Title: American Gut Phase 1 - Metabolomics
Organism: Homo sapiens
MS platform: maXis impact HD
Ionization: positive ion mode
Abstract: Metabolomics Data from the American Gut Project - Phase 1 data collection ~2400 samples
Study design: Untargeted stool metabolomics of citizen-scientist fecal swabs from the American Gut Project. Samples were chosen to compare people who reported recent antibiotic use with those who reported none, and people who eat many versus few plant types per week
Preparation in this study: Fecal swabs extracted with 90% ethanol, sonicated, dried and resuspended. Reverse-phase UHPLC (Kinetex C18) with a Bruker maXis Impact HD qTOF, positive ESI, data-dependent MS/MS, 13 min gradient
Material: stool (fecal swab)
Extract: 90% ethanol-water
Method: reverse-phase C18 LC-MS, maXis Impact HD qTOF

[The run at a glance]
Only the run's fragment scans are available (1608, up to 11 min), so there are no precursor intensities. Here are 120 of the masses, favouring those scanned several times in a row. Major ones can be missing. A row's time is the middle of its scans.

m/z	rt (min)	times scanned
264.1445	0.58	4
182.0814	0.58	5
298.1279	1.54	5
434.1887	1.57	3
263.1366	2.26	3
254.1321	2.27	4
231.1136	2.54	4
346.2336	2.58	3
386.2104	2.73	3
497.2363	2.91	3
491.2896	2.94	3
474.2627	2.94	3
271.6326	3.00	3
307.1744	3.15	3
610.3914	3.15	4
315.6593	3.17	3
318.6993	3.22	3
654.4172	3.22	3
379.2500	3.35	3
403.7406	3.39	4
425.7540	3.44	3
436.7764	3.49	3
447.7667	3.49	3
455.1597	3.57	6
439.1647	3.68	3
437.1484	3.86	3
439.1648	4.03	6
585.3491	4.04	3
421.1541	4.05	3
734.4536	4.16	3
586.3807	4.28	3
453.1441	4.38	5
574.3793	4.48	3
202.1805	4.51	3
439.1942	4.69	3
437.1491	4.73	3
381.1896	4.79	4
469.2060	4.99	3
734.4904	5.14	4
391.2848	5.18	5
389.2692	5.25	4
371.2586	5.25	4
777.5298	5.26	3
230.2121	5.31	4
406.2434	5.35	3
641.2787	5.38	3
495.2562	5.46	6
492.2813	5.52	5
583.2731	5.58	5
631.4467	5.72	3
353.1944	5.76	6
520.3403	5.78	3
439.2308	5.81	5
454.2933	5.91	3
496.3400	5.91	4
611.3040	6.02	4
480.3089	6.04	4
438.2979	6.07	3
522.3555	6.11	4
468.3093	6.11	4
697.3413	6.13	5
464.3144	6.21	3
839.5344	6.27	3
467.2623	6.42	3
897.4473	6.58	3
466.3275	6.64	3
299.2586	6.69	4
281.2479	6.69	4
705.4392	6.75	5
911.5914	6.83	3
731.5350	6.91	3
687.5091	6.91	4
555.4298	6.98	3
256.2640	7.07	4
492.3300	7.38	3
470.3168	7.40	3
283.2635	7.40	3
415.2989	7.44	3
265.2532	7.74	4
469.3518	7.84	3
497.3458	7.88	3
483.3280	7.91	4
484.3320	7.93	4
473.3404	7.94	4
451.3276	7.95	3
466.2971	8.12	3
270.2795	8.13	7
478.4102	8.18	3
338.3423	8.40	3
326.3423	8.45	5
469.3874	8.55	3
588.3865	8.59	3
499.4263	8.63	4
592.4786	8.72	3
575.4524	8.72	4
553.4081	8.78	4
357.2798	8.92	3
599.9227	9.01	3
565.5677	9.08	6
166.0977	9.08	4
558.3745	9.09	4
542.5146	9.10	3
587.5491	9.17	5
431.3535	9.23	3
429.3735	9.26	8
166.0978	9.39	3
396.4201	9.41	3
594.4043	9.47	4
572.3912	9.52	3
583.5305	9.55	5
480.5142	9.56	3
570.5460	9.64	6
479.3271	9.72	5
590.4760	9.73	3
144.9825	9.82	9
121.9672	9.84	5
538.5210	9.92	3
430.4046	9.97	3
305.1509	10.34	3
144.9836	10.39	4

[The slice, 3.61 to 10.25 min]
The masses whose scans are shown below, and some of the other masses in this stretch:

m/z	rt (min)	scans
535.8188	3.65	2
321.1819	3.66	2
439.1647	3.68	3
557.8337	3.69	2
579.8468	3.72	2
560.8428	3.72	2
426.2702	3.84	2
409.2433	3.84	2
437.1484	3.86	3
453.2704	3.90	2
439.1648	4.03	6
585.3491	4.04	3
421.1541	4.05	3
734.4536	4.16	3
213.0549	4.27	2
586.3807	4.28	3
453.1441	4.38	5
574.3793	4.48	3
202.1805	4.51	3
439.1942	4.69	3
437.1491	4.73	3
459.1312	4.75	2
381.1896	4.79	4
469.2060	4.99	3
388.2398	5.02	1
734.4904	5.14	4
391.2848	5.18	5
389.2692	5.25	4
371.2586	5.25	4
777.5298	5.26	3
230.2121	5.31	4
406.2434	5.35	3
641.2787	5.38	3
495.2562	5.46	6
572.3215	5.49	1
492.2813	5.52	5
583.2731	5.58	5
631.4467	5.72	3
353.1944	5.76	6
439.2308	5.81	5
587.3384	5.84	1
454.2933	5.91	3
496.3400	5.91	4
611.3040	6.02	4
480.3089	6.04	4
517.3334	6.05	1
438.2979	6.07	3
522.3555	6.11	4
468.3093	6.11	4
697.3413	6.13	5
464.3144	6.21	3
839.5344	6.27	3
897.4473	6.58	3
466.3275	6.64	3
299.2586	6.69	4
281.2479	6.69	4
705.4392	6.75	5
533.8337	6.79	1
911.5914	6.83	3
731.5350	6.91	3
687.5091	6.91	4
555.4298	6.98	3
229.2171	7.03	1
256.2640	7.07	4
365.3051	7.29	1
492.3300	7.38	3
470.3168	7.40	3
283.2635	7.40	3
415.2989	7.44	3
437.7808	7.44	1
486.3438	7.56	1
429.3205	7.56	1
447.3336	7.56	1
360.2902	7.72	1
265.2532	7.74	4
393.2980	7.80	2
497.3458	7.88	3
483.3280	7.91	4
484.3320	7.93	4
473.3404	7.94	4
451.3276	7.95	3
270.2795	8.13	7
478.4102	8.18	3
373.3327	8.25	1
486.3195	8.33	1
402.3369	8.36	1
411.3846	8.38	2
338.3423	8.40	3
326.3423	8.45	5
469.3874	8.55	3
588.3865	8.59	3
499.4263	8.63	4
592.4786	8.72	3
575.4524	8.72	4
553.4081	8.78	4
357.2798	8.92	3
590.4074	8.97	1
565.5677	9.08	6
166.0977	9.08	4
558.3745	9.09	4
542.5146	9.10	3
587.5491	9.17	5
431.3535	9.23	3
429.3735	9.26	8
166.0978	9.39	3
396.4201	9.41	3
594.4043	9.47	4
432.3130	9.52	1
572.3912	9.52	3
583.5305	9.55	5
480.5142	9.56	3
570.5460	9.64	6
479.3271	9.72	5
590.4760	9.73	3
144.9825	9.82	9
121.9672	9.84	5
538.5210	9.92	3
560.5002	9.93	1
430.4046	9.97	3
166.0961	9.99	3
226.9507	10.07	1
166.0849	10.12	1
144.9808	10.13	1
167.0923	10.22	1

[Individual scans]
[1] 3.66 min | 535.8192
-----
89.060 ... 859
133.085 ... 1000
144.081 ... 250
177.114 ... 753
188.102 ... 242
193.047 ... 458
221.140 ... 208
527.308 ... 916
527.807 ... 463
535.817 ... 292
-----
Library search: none. No formula scored well. Fragments with one fitting formula: 144.081 C10H10N+, 89.060 C4H9O2+. Possible markers: 89.060 (polyethylene glycol unit).

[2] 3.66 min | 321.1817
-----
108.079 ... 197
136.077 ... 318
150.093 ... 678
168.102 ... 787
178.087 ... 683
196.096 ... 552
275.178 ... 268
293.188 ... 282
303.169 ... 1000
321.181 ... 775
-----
Likely formula C17H24N2O4 ([M+H]+, ion C17H25N2O4+). This scan alone may not settle the call. (p = 0.90).
Peaks: 168.102 C9H14NO2+; 178.087 C10H12NO2+; 196.096 C10H14NO3+; 303.169 C17H23N2O3+ (loss of H2O); 321.181 precursor

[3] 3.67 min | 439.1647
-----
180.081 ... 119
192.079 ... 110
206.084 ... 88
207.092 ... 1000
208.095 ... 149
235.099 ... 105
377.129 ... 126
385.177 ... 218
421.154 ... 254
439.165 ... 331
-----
Ion formula C22H24ClN6O2+; adduct and structure open. (p = 0.96). Class: Azoles.
Peaks: 180.081 C13H10N+; 192.079 C8H15ClNO2+; 385.177 C22H21N6O+; 421.154 C22H22ClN6O+ (loss of H2O); 439.165 precursor

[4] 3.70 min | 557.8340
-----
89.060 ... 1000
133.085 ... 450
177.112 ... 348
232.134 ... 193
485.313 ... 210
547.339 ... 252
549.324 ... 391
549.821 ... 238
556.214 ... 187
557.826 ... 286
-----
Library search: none. No formula scored well. Fragments with one fitting formula: 89.060 C4H9O2+. Possible markers: 89.060 (polyethylene glycol unit).

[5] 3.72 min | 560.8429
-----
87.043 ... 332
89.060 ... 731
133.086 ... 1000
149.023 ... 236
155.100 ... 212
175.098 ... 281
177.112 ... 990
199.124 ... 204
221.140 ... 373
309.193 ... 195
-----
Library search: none. No formula scored well. Fragments with one fitting formula: 133.086 C6H13O3+, 89.060 C4H9O2+, 87.043 C4H7O2+. Possible markers: 133.086 (polyethylene glycol unit), 89.060 (polyethylene glycol unit).

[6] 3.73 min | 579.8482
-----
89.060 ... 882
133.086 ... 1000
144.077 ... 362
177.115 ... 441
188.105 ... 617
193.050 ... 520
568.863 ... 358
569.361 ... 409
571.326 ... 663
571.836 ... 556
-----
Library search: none. No formula scored well. Fragments with one fitting formula: 133.086 C6H13O3+, 89.060 C4H9O2+. Possible markers: 133.086 (polyethylene glycol unit), 89.060 (polyethylene glycol unit).

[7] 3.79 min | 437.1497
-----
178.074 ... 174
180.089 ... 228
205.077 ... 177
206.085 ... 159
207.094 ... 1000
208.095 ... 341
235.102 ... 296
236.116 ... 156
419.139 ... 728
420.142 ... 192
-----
Ion formula probably C22H22ClN6O2+.

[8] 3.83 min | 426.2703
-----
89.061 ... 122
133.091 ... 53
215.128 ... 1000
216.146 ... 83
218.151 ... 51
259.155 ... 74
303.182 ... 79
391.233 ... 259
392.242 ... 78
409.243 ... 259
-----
Ion formula probably C19H40NO9+. This scan alone may not settle the call. (p = 0.67).
Peaks: 89.061 C4H9O2+; 215.128 C11H19O4+; 391.233 C19H35O8+ (loss of H2O + NH3); 409.243 C19H37O9+ (loss of NH3)
Possible structures for C19H36O9 [M+NH4]+ (probability): O=C(O)CCCCCCCC(=O)OCCOCCOCCOCCOCCO (in silico), p=10%; not listed, p=90%

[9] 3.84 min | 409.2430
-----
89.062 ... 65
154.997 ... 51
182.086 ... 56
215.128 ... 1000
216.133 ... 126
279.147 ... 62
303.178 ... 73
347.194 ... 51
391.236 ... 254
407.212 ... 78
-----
Ion formula probably C19H37O9+. This scan alone may not settle the call. (p = 0.69).
Peaks: 215.128 C11H19O4+; 303.178 C15H27O6+
Possible structures for C19H36O9 [M+H]+ (probability): O=C(O)CCCCCCCC(=O)OCCOCCOCCOCCOCCO (in silico), p=12%; not listed, p=88%

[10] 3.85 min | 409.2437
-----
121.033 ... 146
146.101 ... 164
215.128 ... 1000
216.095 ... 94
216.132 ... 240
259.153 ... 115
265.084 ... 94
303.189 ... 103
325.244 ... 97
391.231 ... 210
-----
Ion formula probably C19H37O9+. This scan alone may not settle the call. (p = 0.62).
Peaks: 215.128 C11H19O4+; 259.153 C13H23O5+; 391.231 C19H35O8+ (loss of H2O)
Possible structures for C19H36O9 [M+H]+ (probability): O=C(O)CCCCCCCC(=O)OCCOCCOCCOCCOCCO (in silico), p=11%; not listed, p=89%

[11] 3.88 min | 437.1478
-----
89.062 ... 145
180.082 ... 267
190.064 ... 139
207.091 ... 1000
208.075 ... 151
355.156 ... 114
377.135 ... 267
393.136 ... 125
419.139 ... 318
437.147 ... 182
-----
[M+H]+ of C22H21ClN6O2; best candidate, uncertain: Losartan carboxylic acid, CCCCc1nc(Cl)c(C(=O)O)n1Cc1ccc(-c2ccccc2-c2nn[nH]n2)cc1. (p = 0.58). Class: Azoles.
Peaks: 190.064 C14H8N+; 207.091 C14H11N2+; 208.075 C14H10NO+; 355.156 C22H19N4O+ (loss of H3ClN2O); 393.136 C21H20ClN5O+•; 419.139 C22H20ClN6O+ (loss of H2O); 437.147 precursor
Possible structures for C22H21ClN6O2 [M+H]+ (probability): Losartan carboxylic acid, CCCCc1nc(Cl)c(C(=O)O)n1Cc1ccc(-c2ccccc2-c2nn[nH]n2)cc1, p=58%; CCCC(O)c1nc(Cl)c(C=O)n1Cc1ccc(-c2ccccc2-c2nn[nH]n2)cc1, p=6%; not listed, p=36%

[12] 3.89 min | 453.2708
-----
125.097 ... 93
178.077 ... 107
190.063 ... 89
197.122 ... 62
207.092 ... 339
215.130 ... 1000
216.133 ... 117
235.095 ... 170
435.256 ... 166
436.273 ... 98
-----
Ion formula probably C21H41O10+. This scan alone may not settle the call.

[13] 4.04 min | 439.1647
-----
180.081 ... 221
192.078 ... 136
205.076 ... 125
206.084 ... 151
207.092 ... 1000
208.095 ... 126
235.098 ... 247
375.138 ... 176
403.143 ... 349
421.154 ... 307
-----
Likely formula C22H23ClN6O2 ([M+H]+, ion C22H24ClN6O2+). (p = 0.96). Class: Azoles.
Peaks: 180.081 C13H10N+; 192.078 C8H15ClNO2+; 206.084 C14H10N2+•; 403.143 C22H20ClN6+ (loss of 2 H2O); 421.154 C22H22ClN6O+ (loss of H2O)
Possible structures for C22H23ClN6O2 [M+H]+ (probability): CC(O)CCc1nc(Cl)c(CO)n1Cc1ccc(-c2ccccc2-c2nn[nH]n2)cc1, p=19%; CCCC(O)c1nc(Cl)c(CO)n1Cc1ccc(-c2ccccc2-c2nn[nH]n2)cc1, p=15%; not listed, p=66%

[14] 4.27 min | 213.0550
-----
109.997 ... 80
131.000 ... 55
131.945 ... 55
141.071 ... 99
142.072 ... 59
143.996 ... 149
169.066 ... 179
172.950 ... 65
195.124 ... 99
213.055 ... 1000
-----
Ion formula probably C13H9O3+.

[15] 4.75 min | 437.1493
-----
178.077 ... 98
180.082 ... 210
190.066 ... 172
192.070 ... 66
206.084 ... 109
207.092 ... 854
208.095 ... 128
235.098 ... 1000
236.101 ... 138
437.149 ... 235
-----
[M+H]+, C22H21ClN6O2, CCCCc1nc(Cl)c(C(=O)O)n1Cc1ccc(-c2ccccc2-c2nn[nH]n2)cc1, Losartan carboxylic acid [level 2] Isomers are not excluded. (Benzenoids / Benzene and substituted derivatives).
Peaks: 180.082 C13H10N+; 190.066 C14H8N+; 437.149 precursor

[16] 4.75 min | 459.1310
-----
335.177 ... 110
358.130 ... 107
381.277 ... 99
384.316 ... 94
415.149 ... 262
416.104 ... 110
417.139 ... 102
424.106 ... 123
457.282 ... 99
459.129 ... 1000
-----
Comes out with scan 15, and together they fit one molecule, C22H21ClN6O2, as [M+H]+ there and [M+Na]+ here. So this ion is probably C22H21ClN6NaO2+.

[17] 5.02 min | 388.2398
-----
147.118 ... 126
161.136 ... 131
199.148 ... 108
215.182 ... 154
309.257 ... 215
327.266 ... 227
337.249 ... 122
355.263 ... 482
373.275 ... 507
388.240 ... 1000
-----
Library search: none. No formula scored well.

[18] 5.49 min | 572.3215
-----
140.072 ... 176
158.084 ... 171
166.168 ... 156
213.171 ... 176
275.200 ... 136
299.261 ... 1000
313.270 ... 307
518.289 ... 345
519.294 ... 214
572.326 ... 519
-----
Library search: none. No formula scored well. Precursor loses 3 H2O to 518.289.

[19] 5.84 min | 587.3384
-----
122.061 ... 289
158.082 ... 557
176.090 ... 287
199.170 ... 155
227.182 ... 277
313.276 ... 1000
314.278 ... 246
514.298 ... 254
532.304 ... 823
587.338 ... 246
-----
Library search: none. No formula scored well. Fragments with one fitting formula: 122.061 C7H8NO+.

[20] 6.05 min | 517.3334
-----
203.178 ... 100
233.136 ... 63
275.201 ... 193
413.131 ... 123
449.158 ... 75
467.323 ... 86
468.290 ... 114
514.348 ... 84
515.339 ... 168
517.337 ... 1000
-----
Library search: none. No formula scored well.

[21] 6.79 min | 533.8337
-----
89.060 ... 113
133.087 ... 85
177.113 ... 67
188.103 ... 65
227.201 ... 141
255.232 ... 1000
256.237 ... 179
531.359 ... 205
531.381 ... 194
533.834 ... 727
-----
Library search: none. No formula scored well. Fragments with one fitting formula: 133.087 C6H13O3+, 89.060 C4H9O2+.

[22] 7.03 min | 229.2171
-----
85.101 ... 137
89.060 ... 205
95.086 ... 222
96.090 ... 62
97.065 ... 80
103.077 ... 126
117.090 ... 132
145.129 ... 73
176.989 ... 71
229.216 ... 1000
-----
Likely formula C14H28O2 ([M+H]+, ion C14H29O2+). This scan alone may not settle the call. (p = 0.87).
Peaks: 85.101 C6H13+; 95.086 C7H11+; 97.065 C6H9O+; 117.090 C6H13O2+; 229.216 precursor

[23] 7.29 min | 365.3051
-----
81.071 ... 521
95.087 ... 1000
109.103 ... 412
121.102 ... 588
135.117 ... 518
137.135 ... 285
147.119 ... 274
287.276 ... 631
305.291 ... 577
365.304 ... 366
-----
Ion formula C23H41O3+; adduct and structure open. This scan alone may not settle the call.

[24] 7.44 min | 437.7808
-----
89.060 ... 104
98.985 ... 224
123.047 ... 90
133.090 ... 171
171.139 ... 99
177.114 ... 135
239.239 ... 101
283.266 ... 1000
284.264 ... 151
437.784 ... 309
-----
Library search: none. No formula scored well. Fragments with one fitting formula: 89.060 C4H9O2+.

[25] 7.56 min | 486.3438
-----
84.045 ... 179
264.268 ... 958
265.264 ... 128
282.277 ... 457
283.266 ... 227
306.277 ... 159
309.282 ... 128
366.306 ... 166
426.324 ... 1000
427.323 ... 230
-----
Ion formula C26H48NO7+; adduct and structure open. This scan alone may not settle the call.

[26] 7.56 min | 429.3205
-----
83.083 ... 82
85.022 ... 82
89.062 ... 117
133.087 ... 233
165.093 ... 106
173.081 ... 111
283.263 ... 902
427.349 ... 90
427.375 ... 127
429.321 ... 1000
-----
Ion formula probably C24H45O6+. This scan alone may not settle the call. (p = 0.83).
Peaks: 173.081 C8H13O4+; 283.263 C18H35O2+; 429.321 precursor

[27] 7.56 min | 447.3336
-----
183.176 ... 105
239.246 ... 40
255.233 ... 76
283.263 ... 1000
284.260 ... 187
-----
Ion formula probably C24H47O7+. Another ion of the same compound would help confirm this. (p = 0.58).
Peaks: 255.233 C16H31O2+; 283.263 C18H35O2+

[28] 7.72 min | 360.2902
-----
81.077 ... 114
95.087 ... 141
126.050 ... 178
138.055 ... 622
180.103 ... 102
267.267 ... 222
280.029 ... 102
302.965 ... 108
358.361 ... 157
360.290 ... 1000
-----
Ion formula C23H38NO2+; adduct and structure open.

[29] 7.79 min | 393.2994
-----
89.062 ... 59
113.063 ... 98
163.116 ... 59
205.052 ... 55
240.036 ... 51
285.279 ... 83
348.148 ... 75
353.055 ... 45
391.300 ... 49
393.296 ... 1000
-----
Ion formula probably C22H42NaO4+. Another ion of the same compound would help confirm this.

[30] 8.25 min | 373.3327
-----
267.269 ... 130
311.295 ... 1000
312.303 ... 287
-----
[M+H]+ of C22H44O4; probably 2-(2-hydroxyethoxy)ethyl octadecanoate, CCCCCCCCCCCCCCCCCC(=O)OCCOCCO or a near isomer. (p = 0.76). Class: Fatty Acyls.
Peaks: 267.269 C18H35O+; 311.295 C20H39O2+ (loss of C2H6O2)

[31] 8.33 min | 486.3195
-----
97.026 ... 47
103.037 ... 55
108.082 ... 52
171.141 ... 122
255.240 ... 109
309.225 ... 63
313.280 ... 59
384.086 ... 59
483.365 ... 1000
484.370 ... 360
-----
Ion formula probably C27H45NNaO5+. Another ion of the same compound would help confirm this. Some main peaks are unassigned, so the spectrum may be mixed.

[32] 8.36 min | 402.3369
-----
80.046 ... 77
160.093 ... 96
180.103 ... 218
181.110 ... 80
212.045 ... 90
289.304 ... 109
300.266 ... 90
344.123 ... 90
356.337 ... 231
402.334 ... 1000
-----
Ion formula probably C26H44NO2+. This scan alone may not settle the call.

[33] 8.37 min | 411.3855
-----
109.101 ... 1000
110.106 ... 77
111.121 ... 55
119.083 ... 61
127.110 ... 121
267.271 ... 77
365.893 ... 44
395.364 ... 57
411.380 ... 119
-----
Ion formula probably C26H51O3+. This scan alone may not settle the call. (p = 0.90).
Peaks: 109.101 C8H13+; 411.380 precursor
Possible structures for C26H50O3 [M+H]+ (probability): 4-(oxolan-2-yl)butan-2-yl octadecanoate, CCCCCCCCCCCCCCCCCC(=O)OC(C)CCC1CCCO1, p=11%; 6-(oxiran-2-yl)hexyl octadecanoate, CCCCCCCCCCCCCCCCCC(=O)OCCCCCCC1CO1, p=4%; not listed, p=85%

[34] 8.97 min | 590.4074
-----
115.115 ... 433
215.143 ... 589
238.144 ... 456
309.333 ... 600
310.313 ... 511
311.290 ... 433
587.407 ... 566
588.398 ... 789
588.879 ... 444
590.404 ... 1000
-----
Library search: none. No formula scored well.

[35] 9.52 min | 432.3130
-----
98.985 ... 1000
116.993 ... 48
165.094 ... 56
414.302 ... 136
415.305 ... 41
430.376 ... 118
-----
Ion formula probably C26H42NO4+. This scan alone may not settle the call. Some main peaks are unassigned, so the spectrum may be mixed.

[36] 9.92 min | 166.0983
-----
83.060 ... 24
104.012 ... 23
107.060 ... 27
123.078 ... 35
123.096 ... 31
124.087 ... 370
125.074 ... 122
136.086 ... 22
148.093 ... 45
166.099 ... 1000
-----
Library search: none. No formula scored well. Precursor loses C2H2O to 124.087. Fragments with one fitting formula: 136.086 C7H10N3+, 107.060 C6H7N2+, 83.060 C4H7N2+.

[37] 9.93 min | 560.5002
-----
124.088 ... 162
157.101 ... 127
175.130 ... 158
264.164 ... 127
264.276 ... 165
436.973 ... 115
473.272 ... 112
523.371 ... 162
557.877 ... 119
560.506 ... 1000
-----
Ion formula probably C36H66NO3+. This scan alone may not settle the call.

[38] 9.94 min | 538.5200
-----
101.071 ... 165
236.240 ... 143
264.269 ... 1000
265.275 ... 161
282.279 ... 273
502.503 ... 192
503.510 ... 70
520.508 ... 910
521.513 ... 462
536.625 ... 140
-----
Cer 18:1;O2/16:0, C34H67NO3, [M+H]+; ceramide by its class-specific fragments.
Peaks: 264.269 C18H34N+; 282.279 C18H36NO+; 520.508 C34H66NO2+ (loss of H2O)

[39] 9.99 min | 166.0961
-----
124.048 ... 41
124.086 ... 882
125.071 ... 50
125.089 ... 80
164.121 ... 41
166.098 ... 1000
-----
Likely formula C8H11N3O ([M+H]+, ion C8H12N3O+). (p = 0.87).
Peaks: 124.086 C6H10N3+ (loss of C2H2O); 125.071 C6H9N2O+ (loss of C2H3N); 166.098 precursor
Possible structures for C8H11N3O [M+H]+ (probability): CC(=O)Nc1ccc(C)c(N)n1 (in silico), p=8%; CC(=O)Nc1cc(C)cc(N)n1 (in silico), p=4%; CC(=O)Nc1nc(N)ccc1C (in silico), p=3%; not listed, p=85%

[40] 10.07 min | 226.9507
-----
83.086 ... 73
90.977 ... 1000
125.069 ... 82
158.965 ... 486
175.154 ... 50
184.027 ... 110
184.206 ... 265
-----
Reads as salt cluster ion. (p = 0.97)

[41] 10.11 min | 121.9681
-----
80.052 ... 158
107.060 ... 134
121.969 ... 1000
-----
Reads as inorganic or metal-containing ion. This scan alone may not settle the call. (p = 0.68)

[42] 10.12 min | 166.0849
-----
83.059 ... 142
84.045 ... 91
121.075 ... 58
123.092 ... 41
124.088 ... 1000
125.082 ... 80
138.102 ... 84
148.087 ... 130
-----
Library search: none. No formula scored well. Fragments with one fitting formula: 121.075 C7H9N2+.

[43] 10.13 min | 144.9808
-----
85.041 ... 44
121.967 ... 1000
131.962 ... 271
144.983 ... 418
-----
Reads as inorganic or metal-containing ion. (p = 0.80)

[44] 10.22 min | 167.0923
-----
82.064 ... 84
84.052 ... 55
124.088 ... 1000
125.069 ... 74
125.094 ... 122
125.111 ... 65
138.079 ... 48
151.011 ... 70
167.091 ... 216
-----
Ion formula probably C7H11N4O+. This scan alone may not settle the call.

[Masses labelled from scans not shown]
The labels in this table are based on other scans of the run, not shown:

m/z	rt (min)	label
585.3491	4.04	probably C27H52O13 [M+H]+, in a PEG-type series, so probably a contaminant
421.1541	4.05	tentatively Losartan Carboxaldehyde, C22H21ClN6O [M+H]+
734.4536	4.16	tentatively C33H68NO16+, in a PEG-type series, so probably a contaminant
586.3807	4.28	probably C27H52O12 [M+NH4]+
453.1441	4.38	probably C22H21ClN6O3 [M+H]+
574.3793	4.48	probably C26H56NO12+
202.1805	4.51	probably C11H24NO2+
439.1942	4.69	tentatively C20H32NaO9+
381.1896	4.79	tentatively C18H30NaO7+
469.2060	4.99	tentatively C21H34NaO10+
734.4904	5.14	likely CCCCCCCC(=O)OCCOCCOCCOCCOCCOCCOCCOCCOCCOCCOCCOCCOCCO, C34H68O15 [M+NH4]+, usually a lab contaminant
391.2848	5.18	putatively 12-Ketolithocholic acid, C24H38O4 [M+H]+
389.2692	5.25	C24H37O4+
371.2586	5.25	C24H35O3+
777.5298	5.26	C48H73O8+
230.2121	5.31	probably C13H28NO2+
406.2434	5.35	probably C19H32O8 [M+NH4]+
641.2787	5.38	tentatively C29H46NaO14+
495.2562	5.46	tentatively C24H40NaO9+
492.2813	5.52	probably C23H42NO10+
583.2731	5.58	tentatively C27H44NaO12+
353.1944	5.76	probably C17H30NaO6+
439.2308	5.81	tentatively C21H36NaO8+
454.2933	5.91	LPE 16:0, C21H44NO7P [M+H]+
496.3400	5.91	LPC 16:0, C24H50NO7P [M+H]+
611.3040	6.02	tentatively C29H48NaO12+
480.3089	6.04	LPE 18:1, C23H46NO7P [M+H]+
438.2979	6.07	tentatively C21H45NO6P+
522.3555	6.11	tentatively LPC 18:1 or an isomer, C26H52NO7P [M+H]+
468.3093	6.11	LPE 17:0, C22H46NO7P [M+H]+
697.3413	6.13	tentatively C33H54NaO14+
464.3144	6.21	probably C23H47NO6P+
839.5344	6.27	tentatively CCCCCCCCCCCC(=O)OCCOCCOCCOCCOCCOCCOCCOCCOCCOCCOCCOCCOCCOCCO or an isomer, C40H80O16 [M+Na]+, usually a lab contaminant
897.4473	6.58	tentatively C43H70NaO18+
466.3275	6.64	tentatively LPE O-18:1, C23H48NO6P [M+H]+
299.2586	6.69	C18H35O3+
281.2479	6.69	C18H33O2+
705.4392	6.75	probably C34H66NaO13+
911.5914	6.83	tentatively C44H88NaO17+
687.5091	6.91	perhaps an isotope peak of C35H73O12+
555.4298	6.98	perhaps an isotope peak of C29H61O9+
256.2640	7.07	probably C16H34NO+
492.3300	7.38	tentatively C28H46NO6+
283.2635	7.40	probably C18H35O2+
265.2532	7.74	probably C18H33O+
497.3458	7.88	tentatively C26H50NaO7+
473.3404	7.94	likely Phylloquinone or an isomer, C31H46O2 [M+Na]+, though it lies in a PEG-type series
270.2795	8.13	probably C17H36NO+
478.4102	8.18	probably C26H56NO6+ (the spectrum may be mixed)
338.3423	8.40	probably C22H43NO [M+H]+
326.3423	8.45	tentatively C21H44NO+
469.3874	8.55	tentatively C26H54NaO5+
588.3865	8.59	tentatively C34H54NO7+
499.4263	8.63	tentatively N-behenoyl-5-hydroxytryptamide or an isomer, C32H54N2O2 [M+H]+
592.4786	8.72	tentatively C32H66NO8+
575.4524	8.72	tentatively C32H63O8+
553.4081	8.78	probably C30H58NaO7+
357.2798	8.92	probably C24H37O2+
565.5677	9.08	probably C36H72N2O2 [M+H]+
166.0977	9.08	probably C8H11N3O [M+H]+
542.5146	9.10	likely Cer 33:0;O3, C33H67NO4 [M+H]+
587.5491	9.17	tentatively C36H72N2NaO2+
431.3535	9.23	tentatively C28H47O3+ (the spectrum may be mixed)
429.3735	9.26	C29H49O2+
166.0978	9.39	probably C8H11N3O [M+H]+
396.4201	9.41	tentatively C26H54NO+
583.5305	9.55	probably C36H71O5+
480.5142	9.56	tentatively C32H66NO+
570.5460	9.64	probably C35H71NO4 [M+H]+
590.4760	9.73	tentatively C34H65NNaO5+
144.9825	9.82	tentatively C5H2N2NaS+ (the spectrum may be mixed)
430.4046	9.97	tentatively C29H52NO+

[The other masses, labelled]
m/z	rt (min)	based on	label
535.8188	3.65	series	likely an ethoxylated polymer, in a series with steps of C2H4O
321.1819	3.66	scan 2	probably C17H24N2O4 [M+H]+
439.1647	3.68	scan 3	C22H24ClN6O2+
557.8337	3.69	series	likely an ethoxylated polymer, in a series with steps of C2H4O
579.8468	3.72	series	likely an ethoxylated polymer, in a series with steps of C2H4O
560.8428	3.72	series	likely an ethoxylated polymer, in a series with steps of C2H4O
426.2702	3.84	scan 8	tentatively C19H40NO9+
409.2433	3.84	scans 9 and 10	tentatively C19H37O9+, in a PEG-type series, so probably a contaminant
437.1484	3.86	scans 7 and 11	tentatively Losartan carboxylic acid, C22H21ClN6O2 [M+H]+
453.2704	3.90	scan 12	tentatively C21H41O10+, in a PEG-type series, so probably a contaminant
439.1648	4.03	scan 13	probably C22H23ClN6O2 [M+H]+
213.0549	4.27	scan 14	tentatively C13H9O3+
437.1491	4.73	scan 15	putatively Losartan carboxylic acid, C22H21ClN6O2 [M+H]+
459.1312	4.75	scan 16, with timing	probably [M+Na]+ of the molecule that gives 437.1491 (putatively Losartan carboxylic acid)
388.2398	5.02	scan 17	unassigned
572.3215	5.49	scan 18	unassigned
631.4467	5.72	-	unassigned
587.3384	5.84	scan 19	unassigned
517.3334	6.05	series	likely an ethoxylated polymer, in a series with steps of C2H4O
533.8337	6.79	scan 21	unassigned
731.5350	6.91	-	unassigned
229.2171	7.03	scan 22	probably C14H28O2 [M+H]+
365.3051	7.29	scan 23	probably C23H41O3+
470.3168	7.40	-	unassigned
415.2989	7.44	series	likely an ethoxylated polymer, in a series with steps of C2H4O
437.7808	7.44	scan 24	unassigned
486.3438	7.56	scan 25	probably C26H48NO7+
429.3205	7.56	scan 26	tentatively C24H45O6+
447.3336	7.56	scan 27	tentatively C24H47O7+
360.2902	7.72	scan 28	probably C23H38NO2+
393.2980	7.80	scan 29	tentatively C22H42NaO4+
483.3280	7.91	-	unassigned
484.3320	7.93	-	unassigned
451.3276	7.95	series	likely an ethoxylated polymer, in a series with steps of C2H4O
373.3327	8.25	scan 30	likely 2-(2-hydroxyethoxy)ethyl octadecanoate or an isomer, C22H44O4 [M+H]+, usually a lab contaminant
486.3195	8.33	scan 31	tentatively C27H45NNaO5+ (the spectrum may be mixed)
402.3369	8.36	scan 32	tentatively C26H44NO2+
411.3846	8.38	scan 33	tentatively C26H51O3+
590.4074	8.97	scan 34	unassigned
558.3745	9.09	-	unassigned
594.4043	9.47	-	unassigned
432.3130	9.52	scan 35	tentatively C26H42NO4+ (the spectrum may be mixed)
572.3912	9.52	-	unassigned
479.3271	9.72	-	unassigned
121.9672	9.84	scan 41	probably an inorganic or metal-containing ion
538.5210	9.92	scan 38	Cer 18:1;O2/16:0, C34H67NO3 [M+H]+
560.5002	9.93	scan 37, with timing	tentatively C36H66NO3+, though it may just be [M+Na]+ of the molecule that gives 538.5210 (Cer 18:1;O2/16:0)
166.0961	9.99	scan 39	probably C8H11N3O [M+H]+
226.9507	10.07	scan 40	probably a salt cluster ion
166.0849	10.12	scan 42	unassigned
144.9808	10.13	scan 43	probably an inorganic or metal-containing ion
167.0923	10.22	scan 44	tentatively C7H11N4O+

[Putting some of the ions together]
- At 4.73 min, 2 masses probably come from one molecule, putatively Losartan carboxylic acid (C22H21ClN6O2): 437.1491 [M+H]+ and 459.1312 [M+Na]+.